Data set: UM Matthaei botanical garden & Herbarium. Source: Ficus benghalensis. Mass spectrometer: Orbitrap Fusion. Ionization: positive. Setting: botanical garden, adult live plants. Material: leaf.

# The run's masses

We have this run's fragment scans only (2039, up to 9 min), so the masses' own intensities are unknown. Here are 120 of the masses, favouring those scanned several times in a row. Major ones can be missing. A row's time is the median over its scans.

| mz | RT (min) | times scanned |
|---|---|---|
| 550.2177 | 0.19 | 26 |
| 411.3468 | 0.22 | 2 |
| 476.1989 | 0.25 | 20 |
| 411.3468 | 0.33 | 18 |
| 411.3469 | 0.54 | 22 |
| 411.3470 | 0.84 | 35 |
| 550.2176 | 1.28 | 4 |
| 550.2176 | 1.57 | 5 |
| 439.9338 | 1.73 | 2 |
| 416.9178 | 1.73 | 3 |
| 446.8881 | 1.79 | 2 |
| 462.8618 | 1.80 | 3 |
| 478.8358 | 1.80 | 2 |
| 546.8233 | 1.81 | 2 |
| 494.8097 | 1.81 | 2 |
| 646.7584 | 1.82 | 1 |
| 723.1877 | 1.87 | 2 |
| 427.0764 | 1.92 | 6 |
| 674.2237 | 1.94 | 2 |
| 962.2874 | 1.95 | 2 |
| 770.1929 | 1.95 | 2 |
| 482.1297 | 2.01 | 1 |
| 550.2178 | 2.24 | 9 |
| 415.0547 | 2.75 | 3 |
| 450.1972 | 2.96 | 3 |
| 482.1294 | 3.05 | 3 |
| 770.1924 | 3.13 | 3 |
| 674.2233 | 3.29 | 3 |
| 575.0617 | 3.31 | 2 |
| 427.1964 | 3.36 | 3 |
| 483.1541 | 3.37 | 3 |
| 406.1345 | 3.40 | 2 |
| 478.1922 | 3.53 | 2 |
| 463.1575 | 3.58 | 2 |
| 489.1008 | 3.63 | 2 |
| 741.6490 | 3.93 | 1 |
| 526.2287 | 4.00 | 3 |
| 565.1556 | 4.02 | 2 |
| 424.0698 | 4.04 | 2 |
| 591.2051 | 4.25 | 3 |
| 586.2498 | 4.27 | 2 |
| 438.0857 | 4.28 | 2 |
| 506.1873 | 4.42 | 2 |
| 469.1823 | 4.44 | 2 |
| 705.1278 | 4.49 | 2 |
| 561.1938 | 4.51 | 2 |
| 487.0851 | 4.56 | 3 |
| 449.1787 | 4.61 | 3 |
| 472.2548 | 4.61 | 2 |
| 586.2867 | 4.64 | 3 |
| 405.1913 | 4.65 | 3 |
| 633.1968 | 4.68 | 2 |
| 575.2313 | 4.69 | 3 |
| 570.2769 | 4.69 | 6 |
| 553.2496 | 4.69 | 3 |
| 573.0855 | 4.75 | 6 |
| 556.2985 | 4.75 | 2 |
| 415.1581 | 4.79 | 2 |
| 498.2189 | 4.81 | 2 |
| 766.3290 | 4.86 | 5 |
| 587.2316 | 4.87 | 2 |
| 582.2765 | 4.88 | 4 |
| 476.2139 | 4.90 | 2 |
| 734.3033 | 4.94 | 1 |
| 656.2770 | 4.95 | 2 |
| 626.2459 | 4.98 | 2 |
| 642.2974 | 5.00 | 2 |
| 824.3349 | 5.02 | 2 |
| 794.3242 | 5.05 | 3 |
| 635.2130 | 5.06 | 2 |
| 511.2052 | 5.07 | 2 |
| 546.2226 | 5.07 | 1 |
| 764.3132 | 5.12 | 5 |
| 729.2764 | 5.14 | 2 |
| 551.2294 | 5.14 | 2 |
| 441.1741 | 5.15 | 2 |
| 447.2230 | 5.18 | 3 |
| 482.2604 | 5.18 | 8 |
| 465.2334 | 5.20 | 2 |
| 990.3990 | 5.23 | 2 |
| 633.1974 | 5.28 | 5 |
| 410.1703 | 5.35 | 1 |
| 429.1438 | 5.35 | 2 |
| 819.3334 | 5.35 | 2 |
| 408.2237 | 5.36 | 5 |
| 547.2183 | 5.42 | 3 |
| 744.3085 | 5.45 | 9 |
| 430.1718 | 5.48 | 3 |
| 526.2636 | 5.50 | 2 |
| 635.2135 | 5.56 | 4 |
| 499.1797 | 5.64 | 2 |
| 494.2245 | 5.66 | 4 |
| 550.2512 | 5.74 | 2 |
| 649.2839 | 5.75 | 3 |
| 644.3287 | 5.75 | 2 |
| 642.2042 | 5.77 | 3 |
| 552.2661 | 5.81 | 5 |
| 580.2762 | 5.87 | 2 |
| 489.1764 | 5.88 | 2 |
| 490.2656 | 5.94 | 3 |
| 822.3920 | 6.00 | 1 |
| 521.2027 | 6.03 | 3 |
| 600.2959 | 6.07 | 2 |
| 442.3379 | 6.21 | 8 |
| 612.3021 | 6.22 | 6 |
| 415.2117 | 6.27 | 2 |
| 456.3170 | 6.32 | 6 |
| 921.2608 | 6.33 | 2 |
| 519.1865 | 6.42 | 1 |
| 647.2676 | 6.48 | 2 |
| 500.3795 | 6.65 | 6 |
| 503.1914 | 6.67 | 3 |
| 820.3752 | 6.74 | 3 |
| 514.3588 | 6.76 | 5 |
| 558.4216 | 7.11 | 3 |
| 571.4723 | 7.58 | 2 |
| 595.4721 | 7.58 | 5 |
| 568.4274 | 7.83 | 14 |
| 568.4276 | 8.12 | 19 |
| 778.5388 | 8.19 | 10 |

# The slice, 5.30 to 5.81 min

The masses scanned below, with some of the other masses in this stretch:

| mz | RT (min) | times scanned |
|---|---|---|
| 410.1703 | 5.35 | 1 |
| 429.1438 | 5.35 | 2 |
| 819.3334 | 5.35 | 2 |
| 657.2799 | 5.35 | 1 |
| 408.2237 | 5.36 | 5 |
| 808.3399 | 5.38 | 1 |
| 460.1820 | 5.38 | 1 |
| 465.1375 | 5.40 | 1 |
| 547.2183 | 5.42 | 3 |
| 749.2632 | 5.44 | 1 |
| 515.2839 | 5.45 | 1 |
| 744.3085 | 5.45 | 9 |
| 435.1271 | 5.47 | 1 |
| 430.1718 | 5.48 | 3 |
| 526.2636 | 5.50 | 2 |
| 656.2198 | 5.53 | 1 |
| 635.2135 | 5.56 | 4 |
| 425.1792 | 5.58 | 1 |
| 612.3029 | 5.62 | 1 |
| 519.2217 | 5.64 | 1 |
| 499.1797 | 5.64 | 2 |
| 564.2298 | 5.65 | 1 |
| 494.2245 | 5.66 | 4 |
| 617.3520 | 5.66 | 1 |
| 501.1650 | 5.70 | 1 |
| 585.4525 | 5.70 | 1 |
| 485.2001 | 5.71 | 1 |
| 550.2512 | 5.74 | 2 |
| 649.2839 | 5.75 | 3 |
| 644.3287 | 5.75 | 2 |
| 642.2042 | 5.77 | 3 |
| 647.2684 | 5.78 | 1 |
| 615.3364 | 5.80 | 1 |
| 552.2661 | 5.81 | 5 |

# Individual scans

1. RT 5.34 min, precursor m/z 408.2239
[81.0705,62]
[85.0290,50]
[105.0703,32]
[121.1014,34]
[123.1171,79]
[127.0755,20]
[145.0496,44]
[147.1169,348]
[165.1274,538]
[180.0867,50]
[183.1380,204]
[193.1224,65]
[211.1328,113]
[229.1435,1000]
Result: Ion C18H34NO9+, likely [M+NH4]+ of C18H30O9; structure open.
Peaks: 81.0705: C6H9+ | 85.0290: C4H5O2+ | 123.1171: C9H15+ | 145.0496: C6H9O4+ | 147.1169: C11H15+ | 165.1274: C11H17O+ | 180.0867: C6H14NO5+ | 183.1380: C11H19O2+ | 193.1224: C12H17O2+ | 211.1328: C12H19O3+ | 229.1435: C12H21O4+

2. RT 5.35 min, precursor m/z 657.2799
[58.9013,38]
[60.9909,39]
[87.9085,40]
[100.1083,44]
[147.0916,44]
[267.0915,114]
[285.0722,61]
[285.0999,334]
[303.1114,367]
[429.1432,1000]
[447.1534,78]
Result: Tentative composition C35H42N2NaO9+. Another ion of the same compound would help confirm this.
Peaks: 147.0916: C9H11N2+ | 267.0915: C19H11N2+ | 285.0722: C11H13N2O7+ | 285.0999: C17H14N2NaO+ | 303.1114: C17H16N2NaO2+ | 429.1432: C23H22N2NaO5+ | 447.1534: C23H24N2NaO6+

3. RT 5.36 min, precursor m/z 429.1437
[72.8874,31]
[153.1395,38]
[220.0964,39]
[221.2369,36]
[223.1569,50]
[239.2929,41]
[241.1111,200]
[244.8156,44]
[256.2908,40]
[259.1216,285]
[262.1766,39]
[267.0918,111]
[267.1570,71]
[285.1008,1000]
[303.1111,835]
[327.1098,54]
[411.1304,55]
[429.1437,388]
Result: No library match. Formula: undetermined. Mass differences fit C6H10O5 to 267.0918.

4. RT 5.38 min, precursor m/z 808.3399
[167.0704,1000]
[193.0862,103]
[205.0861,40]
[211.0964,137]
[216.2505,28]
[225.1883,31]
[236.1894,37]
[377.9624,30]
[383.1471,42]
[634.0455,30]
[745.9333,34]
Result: Ion C39H54NO17+, likely [M+NH4]+ of C39H50O17; structure open. Class: Lignan glycosides.
Peaks: 167.0704: C9H11O3+ | 193.0862: C11H13O3+ | 205.0861: C12H13O3+ | 211.0964: C11H15O4+

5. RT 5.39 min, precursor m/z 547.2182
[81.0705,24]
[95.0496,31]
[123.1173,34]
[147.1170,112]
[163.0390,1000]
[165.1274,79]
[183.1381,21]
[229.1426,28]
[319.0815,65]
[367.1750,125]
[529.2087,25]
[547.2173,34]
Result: Composition C28H35O11+; not identified further.
Peaks: 147.1170: C11H15+ | 163.0390: C9H7O3+ | 165.1274: C11H17O+ | 319.0815: C16H15O7+ | 367.1750: C19H27O7+ | 547.2173: precursor

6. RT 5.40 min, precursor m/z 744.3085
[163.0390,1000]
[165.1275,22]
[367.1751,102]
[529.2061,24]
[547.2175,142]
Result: Ion C34H50NO17+, likely [M+NH4]+ of C34H46O17; structure open.
Peaks: 163.0390: C9H7O3+ | 367.1751: C19H27O7+ | 547.2175: C28H35O11+

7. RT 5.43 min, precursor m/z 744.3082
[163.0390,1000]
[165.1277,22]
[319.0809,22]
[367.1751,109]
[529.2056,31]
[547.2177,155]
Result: Ion C34H50NO17+, likely [M+NH4]+ of C34H46O17; structure open.
Peaks: 163.0390: C9H7O3+ | 367.1751: C19H27O7+ | 547.2177: C28H35O11+

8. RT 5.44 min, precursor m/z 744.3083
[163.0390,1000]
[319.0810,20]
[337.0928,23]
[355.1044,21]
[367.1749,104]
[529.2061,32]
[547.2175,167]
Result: Ion C34H50NO17+, likely [M+NH4]+ of C34H46O17; structure open.
Peaks: 163.0390: C9H7O3+ | 367.1749: C19H27O7+ | 547.2175: C28H35O11+

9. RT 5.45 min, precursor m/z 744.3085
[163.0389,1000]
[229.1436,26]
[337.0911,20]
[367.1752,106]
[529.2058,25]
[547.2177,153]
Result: Ion C34H50NO17+, likely [M+NH4]+ of C34H46O17; structure open.
Peaks: 163.0389: C9H7O3+ | 367.1752: C19H27O7+ | 547.2177: C28H35O11+

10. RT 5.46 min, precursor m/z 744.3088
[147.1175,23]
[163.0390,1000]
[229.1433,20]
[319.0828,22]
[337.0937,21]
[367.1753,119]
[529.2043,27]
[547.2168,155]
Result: Ion C34H50NO17+, likely [M+NH4]+ of C34H46O17; structure open.
Peaks: 163.0390: C9H7O3+ | 367.1753: C19H27O7+ | 547.2168: C28H35O11+

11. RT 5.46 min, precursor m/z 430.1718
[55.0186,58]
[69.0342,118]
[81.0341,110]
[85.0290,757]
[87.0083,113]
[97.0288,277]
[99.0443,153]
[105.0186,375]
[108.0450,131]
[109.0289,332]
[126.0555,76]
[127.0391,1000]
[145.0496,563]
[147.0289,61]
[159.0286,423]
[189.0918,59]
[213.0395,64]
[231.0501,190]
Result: Tentatively C=CCc1ccc(OC2OC(COC(=O)CC(=O)O)C(O)C(O)C2O)c(OC)c1 or a related isomer (C19H24O10, [M+NH4]+).
Chance of each structure for C19H24O10 [M+NH4]+: C=CCc1ccc(OC2OC(COC(=O)CC(=O)O)C(O)C(O)C2O)c(OC)c1 (0.26) | none of these (0.74)
Peaks: 55.0186: C3H3O+ | 69.0342: C4H5O+ | 81.0341: C5H5O+ | 85.0290: C4H5O2+ | 87.0083: C3H3O3+ | 97.0288: C5H5O2+ | 99.0443: C5H7O2+ | 105.0186: C3H5O4+ | 109.0289: C6H5O2+ | 127.0391: C6H7O3+ | 145.0496: C6H9O4+ | 147.0289: C5H7O5+ | 159.0286: C6H7O5+ | 189.0918: C12H13O2+ | 213.0395: C9H9O6+ | 231.0501: C9H11O7+

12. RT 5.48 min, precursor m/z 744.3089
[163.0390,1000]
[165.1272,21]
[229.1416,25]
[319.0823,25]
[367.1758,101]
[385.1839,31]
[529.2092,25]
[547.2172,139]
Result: Ion C34H50NO17+, likely [M+NH4]+ of C34H46O17; structure open.
Peaks: 163.0390: C9H7O3+ | 367.1758: C19H27O7+ | 547.2172: C28H35O11+

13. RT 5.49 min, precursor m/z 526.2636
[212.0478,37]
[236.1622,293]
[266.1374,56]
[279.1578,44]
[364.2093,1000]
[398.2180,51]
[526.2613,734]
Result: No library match. Formula candidates: C24H41NNaO10+, score 0.12.

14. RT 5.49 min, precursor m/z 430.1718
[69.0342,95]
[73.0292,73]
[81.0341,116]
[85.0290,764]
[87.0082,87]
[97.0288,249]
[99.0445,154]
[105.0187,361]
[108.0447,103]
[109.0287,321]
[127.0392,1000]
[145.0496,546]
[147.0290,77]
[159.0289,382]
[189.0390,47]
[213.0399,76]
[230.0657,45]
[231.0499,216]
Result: Tentatively C=CCc1ccc(OC2OC(COC(=O)CC(=O)O)C(O)C(O)C2O)c(OC)c1 or a related isomer (C19H24O10, [M+NH4]+).
Chance of each structure for C19H24O10 [M+NH4]+: C=CCc1ccc(OC2OC(COC(=O)CC(=O)O)C(O)C(O)C2O)c(OC)c1 (0.26) | none of these (0.74)
Peaks: 69.0342: C4H5O+ | 73.0292: C3H5O2+ | 81.0341: C5H5O+ | 85.0290: C4H5O2+ | 87.0082: C3H3O3+ | 97.0288: C5H5O2+ | 99.0445: C5H7O2+ | 105.0187: C3H5O4+ | 109.0287: C6H5O2+ | 127.0392: C6H7O3+ | 145.0496: C6H9O4+ | 147.0290: C5H7O5+ | 159.0289: C6H7O5+ | 189.0390: C7H9O6+ | 213.0399: C9H9O6+ | 230.0657: C9H12NO6+ | 231.0499: C9H11O7+

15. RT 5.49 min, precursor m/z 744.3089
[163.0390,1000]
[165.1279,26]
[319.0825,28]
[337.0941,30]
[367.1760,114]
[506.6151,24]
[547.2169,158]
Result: Ion C34H50NO17+, likely [M+NH4]+ of C34H46O17; structure open.
Peaks: 163.0390: C9H7O3+ | 367.1760: C19H27O7+ | 547.2169: C28H35O11+

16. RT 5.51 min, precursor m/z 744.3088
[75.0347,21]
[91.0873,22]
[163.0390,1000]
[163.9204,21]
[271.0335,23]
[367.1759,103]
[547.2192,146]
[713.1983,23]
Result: Ion C34H50NO17+, likely [M+NH4]+ of C34H46O17; structure open.
Peaks: 163.0390: C9H7O3+ | 367.1759: C19H27O7+ | 547.2192: C28H35O11+

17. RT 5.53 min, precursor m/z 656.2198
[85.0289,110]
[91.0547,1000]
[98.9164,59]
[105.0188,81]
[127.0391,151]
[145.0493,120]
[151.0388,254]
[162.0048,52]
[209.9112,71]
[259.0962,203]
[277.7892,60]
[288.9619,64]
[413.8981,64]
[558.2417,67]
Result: Ion C29H38NO16+, likely [M+NH4]+ of C29H34O16; structure open.
Peaks: 85.0289: C4H5O2+ | 91.0547: C7H7+ | 105.0188: C3H5O4+ | 127.0391: C6H7O3+ | 145.0493: C6H9O4+ | 151.0388: C8H7O3+ | 259.0962: C15H15O4+

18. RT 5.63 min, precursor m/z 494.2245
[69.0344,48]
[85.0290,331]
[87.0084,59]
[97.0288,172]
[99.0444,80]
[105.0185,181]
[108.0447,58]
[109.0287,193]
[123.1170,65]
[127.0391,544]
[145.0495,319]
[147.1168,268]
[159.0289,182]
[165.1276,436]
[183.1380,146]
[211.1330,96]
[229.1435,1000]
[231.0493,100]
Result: Ion C21H36NO12+, likely [M+NH4]+ of C21H32O12; structure open.
Peaks: 69.0344: C4H5O+ | 85.0290: C4H5O2+ | 87.0084: C3H3O3+ | 97.0288: C5H5O2+ | 99.0444: C5H7O2+ | 105.0185: C3H5O4+ | 109.0287: C6H5O2+ | 123.1170: C9H15+ | 127.0391: C6H7O3+ | 145.0495: C6H9O4+ | 147.1168: C11H15+ | 159.0289: C6H7O5+ | 165.1276: C11H17O+ | 183.1380: C11H19O2+ | 211.1330: C12H19O3+ | 229.1435: C12H21O4+ | 231.0493: C9H11O7+

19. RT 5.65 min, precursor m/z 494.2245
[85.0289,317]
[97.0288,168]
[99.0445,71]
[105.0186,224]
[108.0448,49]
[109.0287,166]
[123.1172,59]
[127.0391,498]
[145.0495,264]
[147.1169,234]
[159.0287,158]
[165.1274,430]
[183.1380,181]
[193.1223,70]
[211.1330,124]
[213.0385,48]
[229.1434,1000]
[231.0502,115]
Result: Ion C21H36NO12+, likely [M+NH4]+ of C21H32O12; structure open.
Peaks: 85.0289: C4H5O2+ | 97.0288: C5H5O2+ | 99.0445: C5H7O2+ | 105.0186: C3H5O4+ | 109.0287: C6H5O2+ | 123.1172: C9H15+ | 127.0391: C6H7O3+ | 145.0495: C6H9O4+ | 147.1169: C11H15+ | 159.0287: C6H7O5+ | 165.1274: C11H17O+ | 183.1380: C11H19O2+ | 193.1223: C12H17O2+ | 211.1330: C12H19O3+ | 229.1434: C12H21O4+ | 231.0502: C9H11O7+

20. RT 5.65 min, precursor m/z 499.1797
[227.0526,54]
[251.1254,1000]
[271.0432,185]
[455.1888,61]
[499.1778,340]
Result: Appears at about the same time as scan 18, and together they fit one molecule, C21H32O12, as [M+NH4]+ there and [M+Na]+ here. Without that clue: Tentative composition C23H31O12+. This scan alone may not settle the call.

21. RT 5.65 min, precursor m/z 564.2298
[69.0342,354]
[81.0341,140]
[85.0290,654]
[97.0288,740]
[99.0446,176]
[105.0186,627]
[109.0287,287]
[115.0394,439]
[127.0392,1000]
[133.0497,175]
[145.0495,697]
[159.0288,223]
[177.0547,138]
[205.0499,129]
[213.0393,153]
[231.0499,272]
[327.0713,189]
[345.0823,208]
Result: Ion C24H38NO14+, likely [M+NH4]+ of C24H34O14; structure open.
Peaks: 69.0342: C4H5O+ | 81.0341: C5H5O+ | 85.0290: C4H5O2+ | 97.0288: C5H5O2+ | 99.0446: C5H7O2+ | 105.0186: C3H5O4+ | 109.0287: C6H5O2+ | 115.0394: C5H7O3+ | 127.0392: C6H7O3+ | 133.0497: C5H9O4+ | 145.0495: C6H9O4+ | 159.0288: C6H7O5+ | 177.0547: C10H9O3+ | 205.0499: C11H9O4+ | 213.0393: C9H9O6+ | 231.0499: C9H11O7+ | 327.0713: C14H15O9+ | 345.0823: C14H17O10+

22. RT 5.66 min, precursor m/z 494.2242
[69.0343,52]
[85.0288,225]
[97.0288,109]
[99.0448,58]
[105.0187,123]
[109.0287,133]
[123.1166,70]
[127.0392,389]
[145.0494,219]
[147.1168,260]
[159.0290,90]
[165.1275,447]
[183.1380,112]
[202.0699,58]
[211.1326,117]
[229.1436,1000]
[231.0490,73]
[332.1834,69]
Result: Ion C21H36NO12+, likely [M+NH4]+ of C21H32O12; structure open.
Peaks: 69.0343: C4H5O+ | 85.0288: C4H5O2+ | 97.0288: C5H5O2+ | 99.0448: C5H7O2+ | 105.0187: C3H5O4+ | 109.0287: C6H5O2+ | 123.1166: C9H15+ | 127.0392: C6H7O3+ | 145.0494: C6H9O4+ | 147.1168: C11H15+ | 159.0290: C6H7O5+ | 165.1275: C11H17O+ | 183.1380: C11H19O2+ | 211.1326: C12H19O3+ | 229.1436: C12H21O4+

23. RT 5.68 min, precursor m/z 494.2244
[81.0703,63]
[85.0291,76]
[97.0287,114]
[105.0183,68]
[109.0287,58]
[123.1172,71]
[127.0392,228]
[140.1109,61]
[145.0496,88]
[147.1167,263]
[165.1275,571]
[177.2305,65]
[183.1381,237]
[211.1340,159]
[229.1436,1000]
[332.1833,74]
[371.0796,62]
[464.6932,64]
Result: Ion C21H36NO12+, likely [M+NH4]+ of C21H32O12; structure open.
Peaks: 81.0703: C6H9+ | 85.0291: C4H5O2+ | 97.0287: C5H5O2+ | 105.0183: C3H5O4+ | 109.0287: C6H5O2+ | 123.1172: C9H15+ | 127.0392: C6H7O3+ | 145.0496: C6H9O4+ | 147.1167: C11H15+ | 165.1275: C11H17O+ | 183.1381: C11H19O2+ | 211.1340: C12H19O3+ | 229.1436: C12H21O4+

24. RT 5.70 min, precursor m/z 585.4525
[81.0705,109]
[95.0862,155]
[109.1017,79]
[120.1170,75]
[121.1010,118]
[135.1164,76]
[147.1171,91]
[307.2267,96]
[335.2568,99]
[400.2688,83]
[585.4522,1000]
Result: Tentative composition C37H61O5+.
Peaks: 81.0705: C6H9+ | 95.0862: C7H11+ | 109.1017: C8H13+ | 121.1010: C9H13+ | 135.1164: C10H15+ | 147.1171: C11H15+ | 307.2267: C19H31O3+ | 585.4522: precursor

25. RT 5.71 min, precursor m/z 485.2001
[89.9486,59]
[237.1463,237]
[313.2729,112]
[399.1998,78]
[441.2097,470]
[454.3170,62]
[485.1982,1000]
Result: Ion C21H34NaO11+, likely [M+Na]+ of C21H34O11; structure open.
Peaks: 237.1463: C12H22NaO3+ | 399.1998: C18H32NaO8+ | 441.2097: C20H34NaO9+ | 485.1982: precursor

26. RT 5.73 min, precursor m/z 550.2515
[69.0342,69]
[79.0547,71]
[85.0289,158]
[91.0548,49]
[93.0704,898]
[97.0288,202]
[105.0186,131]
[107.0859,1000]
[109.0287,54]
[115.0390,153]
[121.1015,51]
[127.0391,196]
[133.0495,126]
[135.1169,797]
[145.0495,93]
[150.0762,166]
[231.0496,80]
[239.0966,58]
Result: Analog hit: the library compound | CC1(C)C2CC=C(COC3OC(COC4OCC(O)(CO)C4O)C(O)C(O)C3O)C1C2 | [M+NH4]+ | delta +86.0004 | +C3H2O3. (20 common, 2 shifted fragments) Ion C24H40NO13+, neutral C24H36O13. The link is tentative.
Peaks: 69.0342: C4H5O+ | 79.0547: C6H7+ | 85.0289: C4H5O2+ | 91.0548: C7H7+ | 93.0704: C7H9+ | 97.0288: C5H5O2+ | 107.0859: C8H11+ | 109.0287: C6H5O2+ | 115.0390: C5H7O3+ | 127.0391: C6H7O3+ | 133.0495: C5H9O4+ | 135.1169: C10H15+ | 145.0495: C6H9O4+ | 150.0762: C5H12NO4+ | 231.0496: C9H11O7+

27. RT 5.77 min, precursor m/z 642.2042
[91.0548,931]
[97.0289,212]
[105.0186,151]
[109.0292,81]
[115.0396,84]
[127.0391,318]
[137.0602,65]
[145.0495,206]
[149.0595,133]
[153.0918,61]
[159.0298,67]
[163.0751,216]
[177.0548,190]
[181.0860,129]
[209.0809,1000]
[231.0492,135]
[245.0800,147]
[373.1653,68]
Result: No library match. Formula: undetermined. Small ions: 145.0495 C6H9O4+, 137.0602 C8H9O2+, 127.0391 C6H7O3+, 105.0186 C3H5O4+, 97.0289 C5H5O2+, 91.0548 C7H7+.

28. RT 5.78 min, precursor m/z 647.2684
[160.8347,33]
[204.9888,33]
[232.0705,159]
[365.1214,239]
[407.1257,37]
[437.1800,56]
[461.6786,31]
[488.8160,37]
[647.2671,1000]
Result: Ion C31H44NaO13+, likely [M+Na]+ of C31H44O13; structure open.
Peaks: 232.0705: C11H13NaO4+• | 365.1214: C16H22NaO8+ | 647.2671: precursor

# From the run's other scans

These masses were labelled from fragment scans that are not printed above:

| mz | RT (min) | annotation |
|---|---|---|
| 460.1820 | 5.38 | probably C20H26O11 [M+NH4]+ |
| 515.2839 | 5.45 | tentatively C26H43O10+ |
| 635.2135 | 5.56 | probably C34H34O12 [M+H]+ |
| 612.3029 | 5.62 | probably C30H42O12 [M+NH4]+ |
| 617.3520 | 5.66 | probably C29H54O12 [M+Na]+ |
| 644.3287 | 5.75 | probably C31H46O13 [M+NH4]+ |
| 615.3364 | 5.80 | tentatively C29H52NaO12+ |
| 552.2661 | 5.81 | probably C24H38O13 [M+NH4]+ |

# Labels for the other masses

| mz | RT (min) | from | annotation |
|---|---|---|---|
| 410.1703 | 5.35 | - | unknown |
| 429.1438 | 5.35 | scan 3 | unknown |
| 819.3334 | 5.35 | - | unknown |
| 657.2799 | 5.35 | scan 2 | tentatively C35H42N2NaO9+ |
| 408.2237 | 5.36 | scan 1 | probably C18H30O9 [M+NH4]+ |
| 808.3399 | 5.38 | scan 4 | probably C39H50O17 [M+NH4]+ |
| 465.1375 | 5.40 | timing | probably [M+Na]+ of the molecule that gives 460.1820 (C20H26O11) |
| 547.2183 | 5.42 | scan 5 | C28H35O11+ |
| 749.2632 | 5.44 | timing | probably [M+Na]+ of the molecule that gives 744.3085 (C34H46O17) |
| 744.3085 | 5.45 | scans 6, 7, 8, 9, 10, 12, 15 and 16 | probably C34H46O17 [M+NH4]+ |
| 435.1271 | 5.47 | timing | probably [M+Na]+ of the molecule that gives 430.1718 (C19H24O10) |
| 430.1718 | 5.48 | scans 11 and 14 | tentatively C=CCc1ccc(OC2OC(COC(=O)CC(=O)O)C(O)C(O)C2O)c(OC)c1 or an isomer, C19H24O10 [M+NH4]+ |
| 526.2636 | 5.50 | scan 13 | unknown |
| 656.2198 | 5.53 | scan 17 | probably C29H34O16 [M+NH4]+ |
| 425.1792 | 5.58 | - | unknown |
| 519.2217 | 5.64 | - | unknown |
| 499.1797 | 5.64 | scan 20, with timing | tentatively C23H31O12+, though it may just be [M+Na]+ of the molecule that gives 494.2245 (C21H32O12) |
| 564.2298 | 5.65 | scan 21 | probably C24H34O14 [M+NH4]+ |
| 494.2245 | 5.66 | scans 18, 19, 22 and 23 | probably C21H32O12 [M+NH4]+ |
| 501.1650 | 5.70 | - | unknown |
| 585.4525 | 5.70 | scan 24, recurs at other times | tentatively C37H61O5+ (perhaps background, or a peak's tail) |
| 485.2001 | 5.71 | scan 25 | probably C21H34O11 [M+Na]+ |
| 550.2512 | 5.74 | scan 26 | probably C24H36O13 [M+NH4]+ |
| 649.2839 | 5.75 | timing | probably [M+Na]+ of the molecule that gives 644.3287 (C31H46O13) |
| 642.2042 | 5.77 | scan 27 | unknown |
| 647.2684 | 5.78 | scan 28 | probably C31H44O13 [M+Na]+ |

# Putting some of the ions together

- At 5.38 min, 2 masses probably come from one molecule, C20H26O11: 460.1820 [M+NH4]+ and 465.1375 [M+Na]+.
- At 5.45 min, 2 masses probably come from one molecule, C34H46O17: 744.3085 [M+NH4]+ and 749.2632 [M+Na]+.
- At 5.48 min, 2 masses probably come from one molecule, tentatively C=CCc1ccc(OC2OC(COC(=O)CC(=O)O)C(O)C(O)C2O)c(OC)c1 or an isomer (C19H24O10): 430.1718 [M+NH4]+ and 435.1271 [M+Na]+.
- At 5.75 min, 2 masses probably come from one molecule, C31H46O13: 644.3287 [M+NH4]+ and 649.2839 [M+Na]+.